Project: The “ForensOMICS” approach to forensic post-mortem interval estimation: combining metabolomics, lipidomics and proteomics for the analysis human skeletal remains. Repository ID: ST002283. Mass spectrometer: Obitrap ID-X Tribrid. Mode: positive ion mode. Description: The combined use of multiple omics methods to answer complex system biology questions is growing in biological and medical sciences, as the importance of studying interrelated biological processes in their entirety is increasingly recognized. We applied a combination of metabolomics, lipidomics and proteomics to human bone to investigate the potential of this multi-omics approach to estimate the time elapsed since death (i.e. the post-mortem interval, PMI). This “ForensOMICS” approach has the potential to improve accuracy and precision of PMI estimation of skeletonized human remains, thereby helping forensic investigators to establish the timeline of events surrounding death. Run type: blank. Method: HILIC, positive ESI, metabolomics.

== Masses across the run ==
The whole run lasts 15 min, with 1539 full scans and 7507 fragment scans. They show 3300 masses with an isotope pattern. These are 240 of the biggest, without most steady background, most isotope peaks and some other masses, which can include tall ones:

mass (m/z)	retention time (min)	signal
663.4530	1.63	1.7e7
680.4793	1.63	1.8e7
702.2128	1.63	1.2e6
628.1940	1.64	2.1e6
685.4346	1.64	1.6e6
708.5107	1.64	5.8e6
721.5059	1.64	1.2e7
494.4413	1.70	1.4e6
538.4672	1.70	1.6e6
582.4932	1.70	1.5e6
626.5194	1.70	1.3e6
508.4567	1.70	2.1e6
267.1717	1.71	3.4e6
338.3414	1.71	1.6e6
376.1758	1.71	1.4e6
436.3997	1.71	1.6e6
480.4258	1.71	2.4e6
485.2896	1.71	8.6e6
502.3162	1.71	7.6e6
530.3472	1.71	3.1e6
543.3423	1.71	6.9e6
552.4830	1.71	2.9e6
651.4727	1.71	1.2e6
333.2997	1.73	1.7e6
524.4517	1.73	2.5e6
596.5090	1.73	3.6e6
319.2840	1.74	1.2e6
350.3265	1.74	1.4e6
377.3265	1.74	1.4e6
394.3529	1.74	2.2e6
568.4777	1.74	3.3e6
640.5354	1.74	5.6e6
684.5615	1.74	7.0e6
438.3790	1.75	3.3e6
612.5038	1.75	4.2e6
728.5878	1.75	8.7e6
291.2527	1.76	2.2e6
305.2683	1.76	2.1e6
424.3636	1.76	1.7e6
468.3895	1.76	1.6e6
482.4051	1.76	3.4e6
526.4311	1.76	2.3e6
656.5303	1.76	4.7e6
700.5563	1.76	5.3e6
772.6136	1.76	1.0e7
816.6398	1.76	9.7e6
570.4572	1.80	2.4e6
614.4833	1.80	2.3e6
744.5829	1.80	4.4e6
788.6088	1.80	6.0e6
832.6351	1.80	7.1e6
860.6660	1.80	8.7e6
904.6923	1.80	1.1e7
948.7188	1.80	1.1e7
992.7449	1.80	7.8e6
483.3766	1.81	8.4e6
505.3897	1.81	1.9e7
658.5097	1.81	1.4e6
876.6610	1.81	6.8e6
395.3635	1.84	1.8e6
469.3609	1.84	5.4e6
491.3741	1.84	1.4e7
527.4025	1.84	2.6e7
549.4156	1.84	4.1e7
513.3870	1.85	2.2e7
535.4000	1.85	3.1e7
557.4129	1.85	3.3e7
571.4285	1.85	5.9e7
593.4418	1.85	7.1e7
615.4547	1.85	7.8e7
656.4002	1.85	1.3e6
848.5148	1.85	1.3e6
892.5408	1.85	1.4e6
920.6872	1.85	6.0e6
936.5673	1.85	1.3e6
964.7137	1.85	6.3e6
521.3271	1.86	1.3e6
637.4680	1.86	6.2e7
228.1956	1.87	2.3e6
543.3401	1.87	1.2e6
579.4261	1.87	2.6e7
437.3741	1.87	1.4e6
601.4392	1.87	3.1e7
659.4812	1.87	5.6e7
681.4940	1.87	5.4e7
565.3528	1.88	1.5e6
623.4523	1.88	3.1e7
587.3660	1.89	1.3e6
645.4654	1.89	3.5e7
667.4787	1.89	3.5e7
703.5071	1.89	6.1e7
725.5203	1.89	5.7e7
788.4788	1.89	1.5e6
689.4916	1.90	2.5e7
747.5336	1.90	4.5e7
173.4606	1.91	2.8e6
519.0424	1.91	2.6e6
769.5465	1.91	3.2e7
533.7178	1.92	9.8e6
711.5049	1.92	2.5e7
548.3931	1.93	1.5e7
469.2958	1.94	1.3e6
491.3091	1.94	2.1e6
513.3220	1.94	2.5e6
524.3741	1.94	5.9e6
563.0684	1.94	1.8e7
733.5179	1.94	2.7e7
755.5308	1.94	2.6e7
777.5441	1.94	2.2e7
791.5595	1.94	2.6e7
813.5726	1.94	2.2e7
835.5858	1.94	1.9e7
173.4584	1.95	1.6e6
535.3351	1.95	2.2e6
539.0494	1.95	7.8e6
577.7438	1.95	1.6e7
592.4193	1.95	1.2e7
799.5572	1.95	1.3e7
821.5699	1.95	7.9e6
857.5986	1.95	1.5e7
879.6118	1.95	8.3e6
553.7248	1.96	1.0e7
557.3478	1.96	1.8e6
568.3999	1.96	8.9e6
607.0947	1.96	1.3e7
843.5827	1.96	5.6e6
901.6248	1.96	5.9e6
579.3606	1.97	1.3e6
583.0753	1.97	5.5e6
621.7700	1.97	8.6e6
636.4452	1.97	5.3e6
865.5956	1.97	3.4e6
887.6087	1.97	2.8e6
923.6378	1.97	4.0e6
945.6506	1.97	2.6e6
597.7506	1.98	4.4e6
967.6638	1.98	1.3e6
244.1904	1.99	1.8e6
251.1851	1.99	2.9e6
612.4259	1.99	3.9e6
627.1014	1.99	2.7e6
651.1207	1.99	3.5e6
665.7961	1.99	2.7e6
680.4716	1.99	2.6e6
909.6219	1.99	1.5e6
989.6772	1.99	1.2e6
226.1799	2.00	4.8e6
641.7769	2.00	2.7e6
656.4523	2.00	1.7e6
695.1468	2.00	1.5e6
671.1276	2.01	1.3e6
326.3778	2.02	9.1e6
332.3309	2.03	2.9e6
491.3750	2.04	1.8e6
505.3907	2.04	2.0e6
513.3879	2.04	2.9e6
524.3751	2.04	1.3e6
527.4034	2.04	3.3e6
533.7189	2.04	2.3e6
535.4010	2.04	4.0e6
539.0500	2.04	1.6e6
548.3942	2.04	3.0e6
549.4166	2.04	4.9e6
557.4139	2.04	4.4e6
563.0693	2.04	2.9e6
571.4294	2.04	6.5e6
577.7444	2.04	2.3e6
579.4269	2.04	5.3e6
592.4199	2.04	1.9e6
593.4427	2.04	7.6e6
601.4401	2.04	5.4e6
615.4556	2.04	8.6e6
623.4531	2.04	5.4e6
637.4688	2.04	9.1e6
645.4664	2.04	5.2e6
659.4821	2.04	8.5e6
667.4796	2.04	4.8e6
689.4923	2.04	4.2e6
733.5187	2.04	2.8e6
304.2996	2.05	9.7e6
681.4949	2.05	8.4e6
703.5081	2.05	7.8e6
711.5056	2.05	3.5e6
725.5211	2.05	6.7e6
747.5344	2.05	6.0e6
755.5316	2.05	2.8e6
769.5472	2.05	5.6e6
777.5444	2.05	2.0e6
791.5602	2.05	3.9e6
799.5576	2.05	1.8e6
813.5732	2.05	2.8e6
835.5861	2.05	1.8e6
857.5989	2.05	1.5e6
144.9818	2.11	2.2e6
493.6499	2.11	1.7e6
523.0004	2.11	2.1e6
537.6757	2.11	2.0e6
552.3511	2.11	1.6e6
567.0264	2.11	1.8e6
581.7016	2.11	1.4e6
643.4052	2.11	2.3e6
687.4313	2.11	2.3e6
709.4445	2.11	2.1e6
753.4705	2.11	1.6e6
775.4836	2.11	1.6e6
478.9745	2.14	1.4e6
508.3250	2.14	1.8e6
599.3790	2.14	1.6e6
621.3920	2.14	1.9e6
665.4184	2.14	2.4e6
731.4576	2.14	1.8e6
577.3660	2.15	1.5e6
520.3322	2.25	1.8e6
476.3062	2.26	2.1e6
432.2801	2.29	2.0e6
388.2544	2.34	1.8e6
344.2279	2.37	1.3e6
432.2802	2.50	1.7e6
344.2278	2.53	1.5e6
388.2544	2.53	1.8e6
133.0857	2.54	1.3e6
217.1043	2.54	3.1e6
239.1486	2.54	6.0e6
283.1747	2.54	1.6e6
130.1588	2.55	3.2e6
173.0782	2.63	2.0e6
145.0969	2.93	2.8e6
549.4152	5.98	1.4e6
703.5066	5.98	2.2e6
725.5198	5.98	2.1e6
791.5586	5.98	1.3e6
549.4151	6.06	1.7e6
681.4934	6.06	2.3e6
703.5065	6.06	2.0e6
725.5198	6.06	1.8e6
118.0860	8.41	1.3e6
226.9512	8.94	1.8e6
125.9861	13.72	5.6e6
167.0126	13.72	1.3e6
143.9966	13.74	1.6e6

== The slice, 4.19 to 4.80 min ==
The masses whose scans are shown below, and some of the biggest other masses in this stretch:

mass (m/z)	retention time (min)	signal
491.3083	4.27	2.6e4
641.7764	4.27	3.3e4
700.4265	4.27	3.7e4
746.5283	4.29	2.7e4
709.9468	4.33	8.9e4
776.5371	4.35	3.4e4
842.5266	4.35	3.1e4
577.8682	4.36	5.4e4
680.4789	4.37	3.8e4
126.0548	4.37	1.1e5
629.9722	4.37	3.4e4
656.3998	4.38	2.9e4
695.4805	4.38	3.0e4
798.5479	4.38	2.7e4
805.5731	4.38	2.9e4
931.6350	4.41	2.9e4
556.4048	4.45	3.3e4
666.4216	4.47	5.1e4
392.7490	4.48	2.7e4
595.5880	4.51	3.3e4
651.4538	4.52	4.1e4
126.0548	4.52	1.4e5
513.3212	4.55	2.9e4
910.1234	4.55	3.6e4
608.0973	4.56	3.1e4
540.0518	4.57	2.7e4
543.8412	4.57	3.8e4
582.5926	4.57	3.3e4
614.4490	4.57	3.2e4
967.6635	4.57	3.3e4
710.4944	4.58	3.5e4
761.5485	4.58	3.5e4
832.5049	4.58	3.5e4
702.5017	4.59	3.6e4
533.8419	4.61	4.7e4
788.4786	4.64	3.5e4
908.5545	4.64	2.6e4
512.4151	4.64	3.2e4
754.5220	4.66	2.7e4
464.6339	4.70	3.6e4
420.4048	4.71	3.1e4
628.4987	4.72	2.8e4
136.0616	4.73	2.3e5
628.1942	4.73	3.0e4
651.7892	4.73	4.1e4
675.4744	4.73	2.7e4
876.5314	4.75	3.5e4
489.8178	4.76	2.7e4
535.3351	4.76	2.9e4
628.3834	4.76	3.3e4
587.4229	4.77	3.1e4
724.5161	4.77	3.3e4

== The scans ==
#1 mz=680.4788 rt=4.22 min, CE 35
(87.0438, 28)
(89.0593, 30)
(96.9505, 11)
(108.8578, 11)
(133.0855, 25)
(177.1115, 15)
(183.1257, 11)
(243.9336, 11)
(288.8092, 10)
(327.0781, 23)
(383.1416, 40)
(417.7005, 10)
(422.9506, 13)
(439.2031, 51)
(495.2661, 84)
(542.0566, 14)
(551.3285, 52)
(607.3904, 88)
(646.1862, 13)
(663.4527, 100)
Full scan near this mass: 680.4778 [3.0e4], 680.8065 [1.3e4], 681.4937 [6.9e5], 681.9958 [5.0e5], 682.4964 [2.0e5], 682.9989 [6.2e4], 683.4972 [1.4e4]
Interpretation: Tentatively Tris(2,4-di-tert-butylphenyl)phosphate, CC(C)(C)c1ccc(OP(=O)(Oc2ccc(C(C)(C)C)cc2C(C)(C)C)Oc2ccc(C(C)(C)C)cc2C(C)(C)C)c(C(C)(C)C)c1 (C42H63O4P, [M+NH4]+). Class: Organic phosphoric acids and derivatives.
Ranked candidates for C42H63O4P [M+NH4]+: Tris(2,4-di-tert-butylphenyl)phosphate, CC(C)(C)c1ccc(OP(=O)(Oc2ccc(C(C)(C)C)cc2C(C)(C)C)Oc2ccc(C(C)(C)C)cc2C(C)(C)C)c(C(C)(C)C)c1, p=68%; tris(3,5-ditert-butylphenyl) phosphate, CC(C)(C)c1cc(OP(=O)(Oc2cc(C(C)(C)C)cc(C(C)(C)C)c2)Oc2cc(C(C)(C)C)cc(C(C)(C)C)c2)cc(C(C)(C)C)c1, p=4%; something else, p=28%
Fragment ions: 663.4527 = C42H64O4P+ (NH3 lost); 607.3904 = C38H56O4P+ (C4H11N lost); 551.3285 = C34H48O4P+; 495.2661 = C30H40O4P+; 439.2031 = C26H32O4P+; 383.1416 = C22H24O4P+

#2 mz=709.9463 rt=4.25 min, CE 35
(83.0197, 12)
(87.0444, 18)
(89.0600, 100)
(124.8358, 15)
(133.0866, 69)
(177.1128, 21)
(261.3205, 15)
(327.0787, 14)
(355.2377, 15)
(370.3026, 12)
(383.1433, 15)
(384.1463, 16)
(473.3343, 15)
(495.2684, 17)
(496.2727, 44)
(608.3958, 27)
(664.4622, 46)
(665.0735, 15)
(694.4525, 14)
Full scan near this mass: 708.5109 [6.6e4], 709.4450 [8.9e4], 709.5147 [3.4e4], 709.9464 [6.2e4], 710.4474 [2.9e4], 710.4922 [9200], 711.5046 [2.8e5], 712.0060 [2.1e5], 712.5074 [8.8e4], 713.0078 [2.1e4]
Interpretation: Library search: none. No formula scored well. The spectrum may be mixed.

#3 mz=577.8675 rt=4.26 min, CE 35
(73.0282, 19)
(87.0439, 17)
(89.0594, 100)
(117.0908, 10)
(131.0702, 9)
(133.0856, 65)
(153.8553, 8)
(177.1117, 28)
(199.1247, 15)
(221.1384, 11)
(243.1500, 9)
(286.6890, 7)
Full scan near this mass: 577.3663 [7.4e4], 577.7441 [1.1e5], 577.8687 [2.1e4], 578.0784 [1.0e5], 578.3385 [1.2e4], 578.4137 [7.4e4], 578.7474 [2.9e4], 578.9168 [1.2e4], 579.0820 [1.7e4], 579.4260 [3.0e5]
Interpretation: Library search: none. No formula scored well. The spectrum may be mixed.

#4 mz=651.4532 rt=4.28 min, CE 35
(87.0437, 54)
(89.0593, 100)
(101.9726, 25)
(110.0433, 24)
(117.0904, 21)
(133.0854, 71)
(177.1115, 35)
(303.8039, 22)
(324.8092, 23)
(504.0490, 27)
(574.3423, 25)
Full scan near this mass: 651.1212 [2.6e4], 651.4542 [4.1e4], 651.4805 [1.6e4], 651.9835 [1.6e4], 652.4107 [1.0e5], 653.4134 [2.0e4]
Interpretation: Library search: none. No formula scored well. The spectrum may be mixed.

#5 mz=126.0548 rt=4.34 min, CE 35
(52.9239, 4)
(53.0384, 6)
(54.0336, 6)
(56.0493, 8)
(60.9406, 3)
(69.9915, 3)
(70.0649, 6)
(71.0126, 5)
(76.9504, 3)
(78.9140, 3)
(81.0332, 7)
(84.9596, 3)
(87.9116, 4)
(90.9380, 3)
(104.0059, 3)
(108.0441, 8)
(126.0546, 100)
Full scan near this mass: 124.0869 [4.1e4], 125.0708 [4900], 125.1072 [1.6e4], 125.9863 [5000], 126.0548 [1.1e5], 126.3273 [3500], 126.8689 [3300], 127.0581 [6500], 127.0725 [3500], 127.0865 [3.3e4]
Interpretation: Composition C6H8NO2+; not identified further.
Ranked candidates for C6H7NO2 [M+H]+: 4-Aminocatechol, Nc1ccc(O)c(O)c1, p=11%; aminohydroquinone, Nc1cc(O)ccc1O, p=7%; 5,6-dihydro-4H-cyclopenta[d][1,3]oxazol-4-ol, OC1CCc2ocnc21, p=4%; something else, p=78%
Fragment ions: 126.0546 = precursor; 108.0441 = C6H6NO+ (H2O lost); 81.0332 = C5H5O+ (CH3NO lost); 71.0126 = C3H3O2+ (C3H5N lost); 70.0649 = C4H8N+ (C2O2 lost); 69.9915 = C2NO2+ (C4H8 lost); 56.0493 = C3H6N+ (C3H2O2 lost); 54.0336 = C3H4N+ (C3H4O2 lost); 53.0384 = C4H5+ (C2H3NO2 lost)

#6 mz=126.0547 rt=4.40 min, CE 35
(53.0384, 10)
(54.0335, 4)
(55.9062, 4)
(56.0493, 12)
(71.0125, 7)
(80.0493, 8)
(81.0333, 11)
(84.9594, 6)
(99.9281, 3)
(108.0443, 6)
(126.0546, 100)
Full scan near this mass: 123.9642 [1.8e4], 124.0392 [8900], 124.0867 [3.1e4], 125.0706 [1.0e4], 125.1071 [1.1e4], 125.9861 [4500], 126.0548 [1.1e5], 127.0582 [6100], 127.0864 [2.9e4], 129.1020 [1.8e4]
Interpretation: Composition C6H8NO2+; not identified further.
Fragment ions: 126.0546 = precursor; 108.0443 = C6H6NO+ (H2O lost); 81.0333 = C5H5O+ (CH3NO lost); 80.0493 = C5H6N+ (CH2O2 lost); 71.0125 = C3H3O2+ (C3H5N lost); 56.0493 = C3H6N+ (C3H2O2 lost); 54.0335 = C3H4N+ (C3H4O2 lost); 53.0384 = C4H5+ (C2H3NO2 lost)

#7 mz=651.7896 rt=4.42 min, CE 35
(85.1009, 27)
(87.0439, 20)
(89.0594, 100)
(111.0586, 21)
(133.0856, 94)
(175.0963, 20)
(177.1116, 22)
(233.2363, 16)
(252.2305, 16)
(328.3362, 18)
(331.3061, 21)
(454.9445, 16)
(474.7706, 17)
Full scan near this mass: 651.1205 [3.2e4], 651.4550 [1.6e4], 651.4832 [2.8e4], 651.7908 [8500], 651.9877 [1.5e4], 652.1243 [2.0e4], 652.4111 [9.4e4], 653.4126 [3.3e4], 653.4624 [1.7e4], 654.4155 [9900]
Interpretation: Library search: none. No formula scored well. The spectrum may be mixed.

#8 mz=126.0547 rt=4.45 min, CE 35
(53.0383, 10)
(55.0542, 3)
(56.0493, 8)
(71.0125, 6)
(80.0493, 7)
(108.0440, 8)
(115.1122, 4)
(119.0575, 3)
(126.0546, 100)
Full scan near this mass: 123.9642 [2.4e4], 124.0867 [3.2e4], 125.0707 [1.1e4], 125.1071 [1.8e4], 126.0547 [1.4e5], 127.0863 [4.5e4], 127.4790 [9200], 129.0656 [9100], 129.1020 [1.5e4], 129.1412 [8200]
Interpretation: Composition C6H8NO2+; not identified further.
Fragment ions: 126.0546 = precursor; 108.0440 = C6H6NO+ (H2O lost); 80.0493 = C5H6N+ (CH2O2 lost); 71.0125 = C3H3O2+ (C3H5N lost); 56.0493 = C3H6N+ (C3H2O2 lost); 55.0542 = C4H7+ (C2HNO2 lost); 53.0383 = C4H5+ (C2H3NO2 lost)

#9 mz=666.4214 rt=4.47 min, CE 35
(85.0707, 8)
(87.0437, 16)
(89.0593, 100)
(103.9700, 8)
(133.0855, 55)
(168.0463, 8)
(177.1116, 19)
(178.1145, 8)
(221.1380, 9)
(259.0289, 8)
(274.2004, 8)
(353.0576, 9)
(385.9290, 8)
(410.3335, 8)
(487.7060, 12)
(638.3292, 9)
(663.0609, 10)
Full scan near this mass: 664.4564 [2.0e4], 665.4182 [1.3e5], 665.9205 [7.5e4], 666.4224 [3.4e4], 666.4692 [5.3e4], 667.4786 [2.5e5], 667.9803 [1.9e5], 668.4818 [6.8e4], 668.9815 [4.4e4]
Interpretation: Ion C29H64NO15+, likely [M+NH4]+ of C29H60O15; structure open. Class: Organooxygen compounds. The spectrum may be mixed.
Ranked candidates for C29H60O15 [M+NH4]+: COCCOCCOCCOCCOCCOCCOCCOCCOCCOCCOCCOCCOCCOCCO, p=16%; OCCOCCOCCOCCOCCOCCOCCCOCCOCCOCCOCCOCCOCCOCCO (in silico), p=6%; something else, p=78%
Fragment ions: 274.2004 = C14H28NO4+; 259.0289 = C6H11O11+; 221.1380 = C10H21O5+; 177.1116 = C8H17O4+; 133.0855 = C6H13O3+; 89.0593 = C4H9O2+; 87.0437 = C4H7O2+

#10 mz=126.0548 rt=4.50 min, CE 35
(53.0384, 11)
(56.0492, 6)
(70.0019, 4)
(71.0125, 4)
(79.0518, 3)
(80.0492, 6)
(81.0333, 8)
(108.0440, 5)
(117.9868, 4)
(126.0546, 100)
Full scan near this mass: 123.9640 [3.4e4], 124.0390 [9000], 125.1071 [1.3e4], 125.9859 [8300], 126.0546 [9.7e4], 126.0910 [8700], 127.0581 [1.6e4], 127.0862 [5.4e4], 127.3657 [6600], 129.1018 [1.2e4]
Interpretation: Ion C6H8NO2+, likely [M+H]+ of C6H7NO2; structure open.
Ranked candidates for C6H7NO2 [M+H]+: 2-methyl-4H-1,4-oxazepin-5-one, CC1=CNC(=O)C=CO1, p=6%; Cc1c[nH]c(=O)cc1O, p=4%; 4-hydroxy-3-methyl-1H-pyridin-2-one, Cc1c(O)cc[nH]c1=O, p=3%; something else, p=87%
Fragment ions: 126.0546 = precursor; 108.0440 = C6H6NO+ (H2O lost); 81.0333 = C5H5O+ (CH3NO lost); 80.0492 = C5H6N+ (CH2O2 lost); 71.0125 = C3H3O2+ (C3H5N lost); 56.0492 = C3H6N+ (C3H2O2 lost); 53.0384 = C4H5+ (C2H3NO2 lost)

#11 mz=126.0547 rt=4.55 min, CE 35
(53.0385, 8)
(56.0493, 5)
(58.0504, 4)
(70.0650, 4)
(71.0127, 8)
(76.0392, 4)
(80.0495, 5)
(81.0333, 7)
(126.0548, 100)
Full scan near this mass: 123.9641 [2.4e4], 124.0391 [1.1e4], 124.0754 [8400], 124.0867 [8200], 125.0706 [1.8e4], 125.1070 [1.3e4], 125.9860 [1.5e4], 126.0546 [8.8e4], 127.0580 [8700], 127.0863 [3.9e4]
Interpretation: Ion C6H8NO2+, likely [M+H]+ of C6H7NO2; structure open.
Ranked candidates for C6H7NO2 [M+H]+: 2-methyl-4H-1,4-oxazepin-5-one, CC1=CNC(=O)C=CO1, p=6%; Cc1c[nH]c(=O)cc1O, p=4%; 4-hydroxy-3-methyl-1H-pyridin-2-one, Cc1c(O)cc[nH]c1=O, p=3%; something else, p=87%
Fragment ions: 126.0548 = precursor; 81.0333 = C5H5O+ (CH3NO lost); 80.0495 = C5H6N+ (CH2O2 lost); 76.0392 = C2H6NO2+ (C4H2 lost); 71.0127 = C3H3O2+ (C3H5N lost); 70.0650 = C4H8N+ (C2O2 lost); 56.0493 = C3H6N+ (C3H2O2 lost); 53.0385 = C4H5+ (C2H3NO2 lost)

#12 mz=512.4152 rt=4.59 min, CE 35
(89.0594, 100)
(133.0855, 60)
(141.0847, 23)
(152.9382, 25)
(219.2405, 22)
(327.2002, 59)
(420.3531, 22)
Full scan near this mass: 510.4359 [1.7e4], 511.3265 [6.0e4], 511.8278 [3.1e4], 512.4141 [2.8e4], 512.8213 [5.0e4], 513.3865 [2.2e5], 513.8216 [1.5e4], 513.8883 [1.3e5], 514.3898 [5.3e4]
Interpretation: Ion C26H58NO8+, likely [M+NH4]+ of C26H54O8; structure open. Class: Organooxygen compounds.
Fragment ions: 327.2002 = C14H31O8+; 133.0855 = C6H13O3+; 89.0594 = C4H9O2+

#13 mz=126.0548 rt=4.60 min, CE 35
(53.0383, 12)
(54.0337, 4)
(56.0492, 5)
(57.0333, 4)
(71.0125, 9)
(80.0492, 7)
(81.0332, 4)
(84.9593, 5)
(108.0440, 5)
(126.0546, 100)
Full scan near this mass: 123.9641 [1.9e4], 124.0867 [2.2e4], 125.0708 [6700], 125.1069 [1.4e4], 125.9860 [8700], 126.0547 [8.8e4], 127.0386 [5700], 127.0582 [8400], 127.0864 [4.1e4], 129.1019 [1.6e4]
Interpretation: Ion C6H8NO2+, likely [M+H]+ of C6H7NO2; structure open.
Ranked candidates for C6H7NO2 [M+H]+: 2-methyl-4H-1,4-oxazepin-5-one, CC1=CNC(=O)C=CO1, p=6%; Cc1occc(=O)c1N (in silico), p=4%; Cc1c(N)occc1=O (in silico), p=3%; something else, p=87%
Fragment ions: 126.0546 = precursor; 108.0440 = C6H6NO+ (H2O lost); 81.0332 = C5H5O+ (CH3NO lost); 80.0492 = C5H6N+ (CH2O2 lost); 71.0125 = C3H3O2+ (C3H5N lost); 57.0333 = C3H5O+ (C3H3NO lost); 56.0492 = C3H6N+ (C3H2O2 lost); 54.0337 = C3H4N+ (C3H4O2 lost); 53.0383 = C4H5+ (C2H3NO2 lost)

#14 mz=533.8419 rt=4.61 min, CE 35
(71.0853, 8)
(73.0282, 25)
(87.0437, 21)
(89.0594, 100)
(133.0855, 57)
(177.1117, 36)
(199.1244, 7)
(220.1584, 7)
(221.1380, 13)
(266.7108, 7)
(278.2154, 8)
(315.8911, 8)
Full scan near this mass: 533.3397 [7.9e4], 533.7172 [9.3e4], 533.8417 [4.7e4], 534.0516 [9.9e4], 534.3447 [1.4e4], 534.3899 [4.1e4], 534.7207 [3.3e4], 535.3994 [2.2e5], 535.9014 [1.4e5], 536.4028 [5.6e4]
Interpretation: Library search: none. No formula scored well. The spectrum may be mixed.

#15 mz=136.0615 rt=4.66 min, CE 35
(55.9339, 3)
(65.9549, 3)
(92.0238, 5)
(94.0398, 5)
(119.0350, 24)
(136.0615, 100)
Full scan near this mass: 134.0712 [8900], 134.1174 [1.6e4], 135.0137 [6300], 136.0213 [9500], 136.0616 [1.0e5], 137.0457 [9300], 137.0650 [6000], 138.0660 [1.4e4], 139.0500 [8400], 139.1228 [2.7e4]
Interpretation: Composition C5H6N5+; not identified further. Class: Imidazopyrimidines.
Fragment ions: 136.0615 = precursor; 119.0350 = C5H3N4+ (NH3 lost); 94.0398 = C4H4N3+ (CH2N2 lost); 92.0238 = C4H2N3+ (CH4N2 lost)

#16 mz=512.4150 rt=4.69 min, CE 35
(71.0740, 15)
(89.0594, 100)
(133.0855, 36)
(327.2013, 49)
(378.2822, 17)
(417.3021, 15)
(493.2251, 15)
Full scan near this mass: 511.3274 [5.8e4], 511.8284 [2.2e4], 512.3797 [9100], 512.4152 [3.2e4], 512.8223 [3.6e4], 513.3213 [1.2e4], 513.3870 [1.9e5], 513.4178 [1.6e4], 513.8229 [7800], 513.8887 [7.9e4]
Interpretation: Ion C26H58NO8+, likely [M+NH4]+ of C26H54O8; structure open. Class: Organooxygen compounds.
Fragment ions: 327.2013 = C14H31O8+; 133.0855 = C6H13O3+; 89.0594 = C4H9O2+

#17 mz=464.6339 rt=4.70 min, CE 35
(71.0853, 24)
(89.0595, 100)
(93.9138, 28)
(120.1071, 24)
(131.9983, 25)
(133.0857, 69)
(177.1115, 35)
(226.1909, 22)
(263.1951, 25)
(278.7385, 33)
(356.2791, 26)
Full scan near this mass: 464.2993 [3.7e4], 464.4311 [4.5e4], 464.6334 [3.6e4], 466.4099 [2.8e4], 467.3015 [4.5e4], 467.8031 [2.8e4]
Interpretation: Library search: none. No formula scored well. The spectrum may be mixed.

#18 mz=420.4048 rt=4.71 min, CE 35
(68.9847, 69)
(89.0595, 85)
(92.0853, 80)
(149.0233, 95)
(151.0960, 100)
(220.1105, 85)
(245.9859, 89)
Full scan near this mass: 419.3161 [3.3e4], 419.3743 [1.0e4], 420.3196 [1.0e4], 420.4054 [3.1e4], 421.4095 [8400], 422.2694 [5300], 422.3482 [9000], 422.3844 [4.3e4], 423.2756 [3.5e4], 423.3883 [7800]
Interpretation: Ion formula probably C24H54NO4+.

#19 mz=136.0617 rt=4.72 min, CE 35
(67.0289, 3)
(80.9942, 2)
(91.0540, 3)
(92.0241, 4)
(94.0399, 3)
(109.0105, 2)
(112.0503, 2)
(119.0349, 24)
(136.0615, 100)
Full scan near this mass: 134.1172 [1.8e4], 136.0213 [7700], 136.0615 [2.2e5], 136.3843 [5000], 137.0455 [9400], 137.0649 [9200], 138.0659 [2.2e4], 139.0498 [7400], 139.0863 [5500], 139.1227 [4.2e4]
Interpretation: Composition C5H6N5+; not identified further. Class: Imidazopyrimidines.
Fragment ions: 136.0615 = precursor; 119.0349 = C5H3N4+ (NH3 lost); 94.0399 = C4H4N3+ (CH2N2 lost); 92.0241 = C4H2N3+ (CH4N2 lost); 67.0289 = C3H3N2+ (C2H3N3 lost)

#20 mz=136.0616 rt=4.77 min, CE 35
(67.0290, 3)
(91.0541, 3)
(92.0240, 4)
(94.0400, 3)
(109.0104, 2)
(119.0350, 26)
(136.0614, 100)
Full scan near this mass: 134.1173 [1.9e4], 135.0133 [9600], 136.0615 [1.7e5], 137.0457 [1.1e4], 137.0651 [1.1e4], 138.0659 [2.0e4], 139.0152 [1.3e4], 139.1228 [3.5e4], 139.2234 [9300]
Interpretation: Composition C5H6N5+; not identified further. Class: Imidazopyrimidines.
Fragment ions: 136.0614 = precursor; 119.0350 = C5H3N4+ (NH3 lost); 94.0400 = C4H4N3+ (CH2N2 lost); 92.0240 = C4H2N3+ (CH4N2 lost); 67.0290 = C3H3N2+ (C2H3N3 lost)

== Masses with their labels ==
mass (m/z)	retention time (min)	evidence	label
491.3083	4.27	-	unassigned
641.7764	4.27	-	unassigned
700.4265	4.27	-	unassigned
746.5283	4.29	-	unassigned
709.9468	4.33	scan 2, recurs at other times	unassigned (perhaps background, or a peak's tail)
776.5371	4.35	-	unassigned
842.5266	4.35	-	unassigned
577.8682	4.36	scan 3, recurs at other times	unassigned (perhaps background, or a peak's tail)
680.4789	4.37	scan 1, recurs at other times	tentatively Tris(2,4-di-tert-butylphenyl)phosphate, C42H63O4P [M+NH4]+, usually a lab contaminant (perhaps background, or a peak's tail)
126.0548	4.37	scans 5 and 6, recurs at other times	C6H8NO2+ (perhaps background, or a peak's tail)
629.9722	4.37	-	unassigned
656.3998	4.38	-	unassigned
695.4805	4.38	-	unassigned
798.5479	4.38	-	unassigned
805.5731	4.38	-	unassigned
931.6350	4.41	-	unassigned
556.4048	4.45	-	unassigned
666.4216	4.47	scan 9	probably C29H60O15 [M+NH4]+ (the spectrum may be mixed)
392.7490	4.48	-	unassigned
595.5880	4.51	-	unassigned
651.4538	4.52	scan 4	unassigned
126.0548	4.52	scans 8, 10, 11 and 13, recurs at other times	probably C6H7NO2 [M+H]+ (perhaps background, or a peak's tail)
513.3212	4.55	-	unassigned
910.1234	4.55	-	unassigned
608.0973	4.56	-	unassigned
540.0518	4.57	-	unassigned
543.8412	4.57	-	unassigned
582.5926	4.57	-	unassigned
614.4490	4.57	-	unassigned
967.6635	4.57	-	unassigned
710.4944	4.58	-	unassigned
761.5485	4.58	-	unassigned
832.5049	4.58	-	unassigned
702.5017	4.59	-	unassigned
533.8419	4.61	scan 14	unassigned
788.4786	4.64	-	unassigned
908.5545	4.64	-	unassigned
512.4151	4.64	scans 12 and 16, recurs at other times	probably C26H54O8 [M+NH4]+ (perhaps background, or a peak's tail)
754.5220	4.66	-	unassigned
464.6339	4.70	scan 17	unassigned
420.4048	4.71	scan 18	tentatively C24H54NO4+
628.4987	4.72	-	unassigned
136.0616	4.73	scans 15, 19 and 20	C5H6N5+
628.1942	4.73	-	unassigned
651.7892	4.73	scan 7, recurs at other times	unassigned (perhaps background, or a peak's tail)
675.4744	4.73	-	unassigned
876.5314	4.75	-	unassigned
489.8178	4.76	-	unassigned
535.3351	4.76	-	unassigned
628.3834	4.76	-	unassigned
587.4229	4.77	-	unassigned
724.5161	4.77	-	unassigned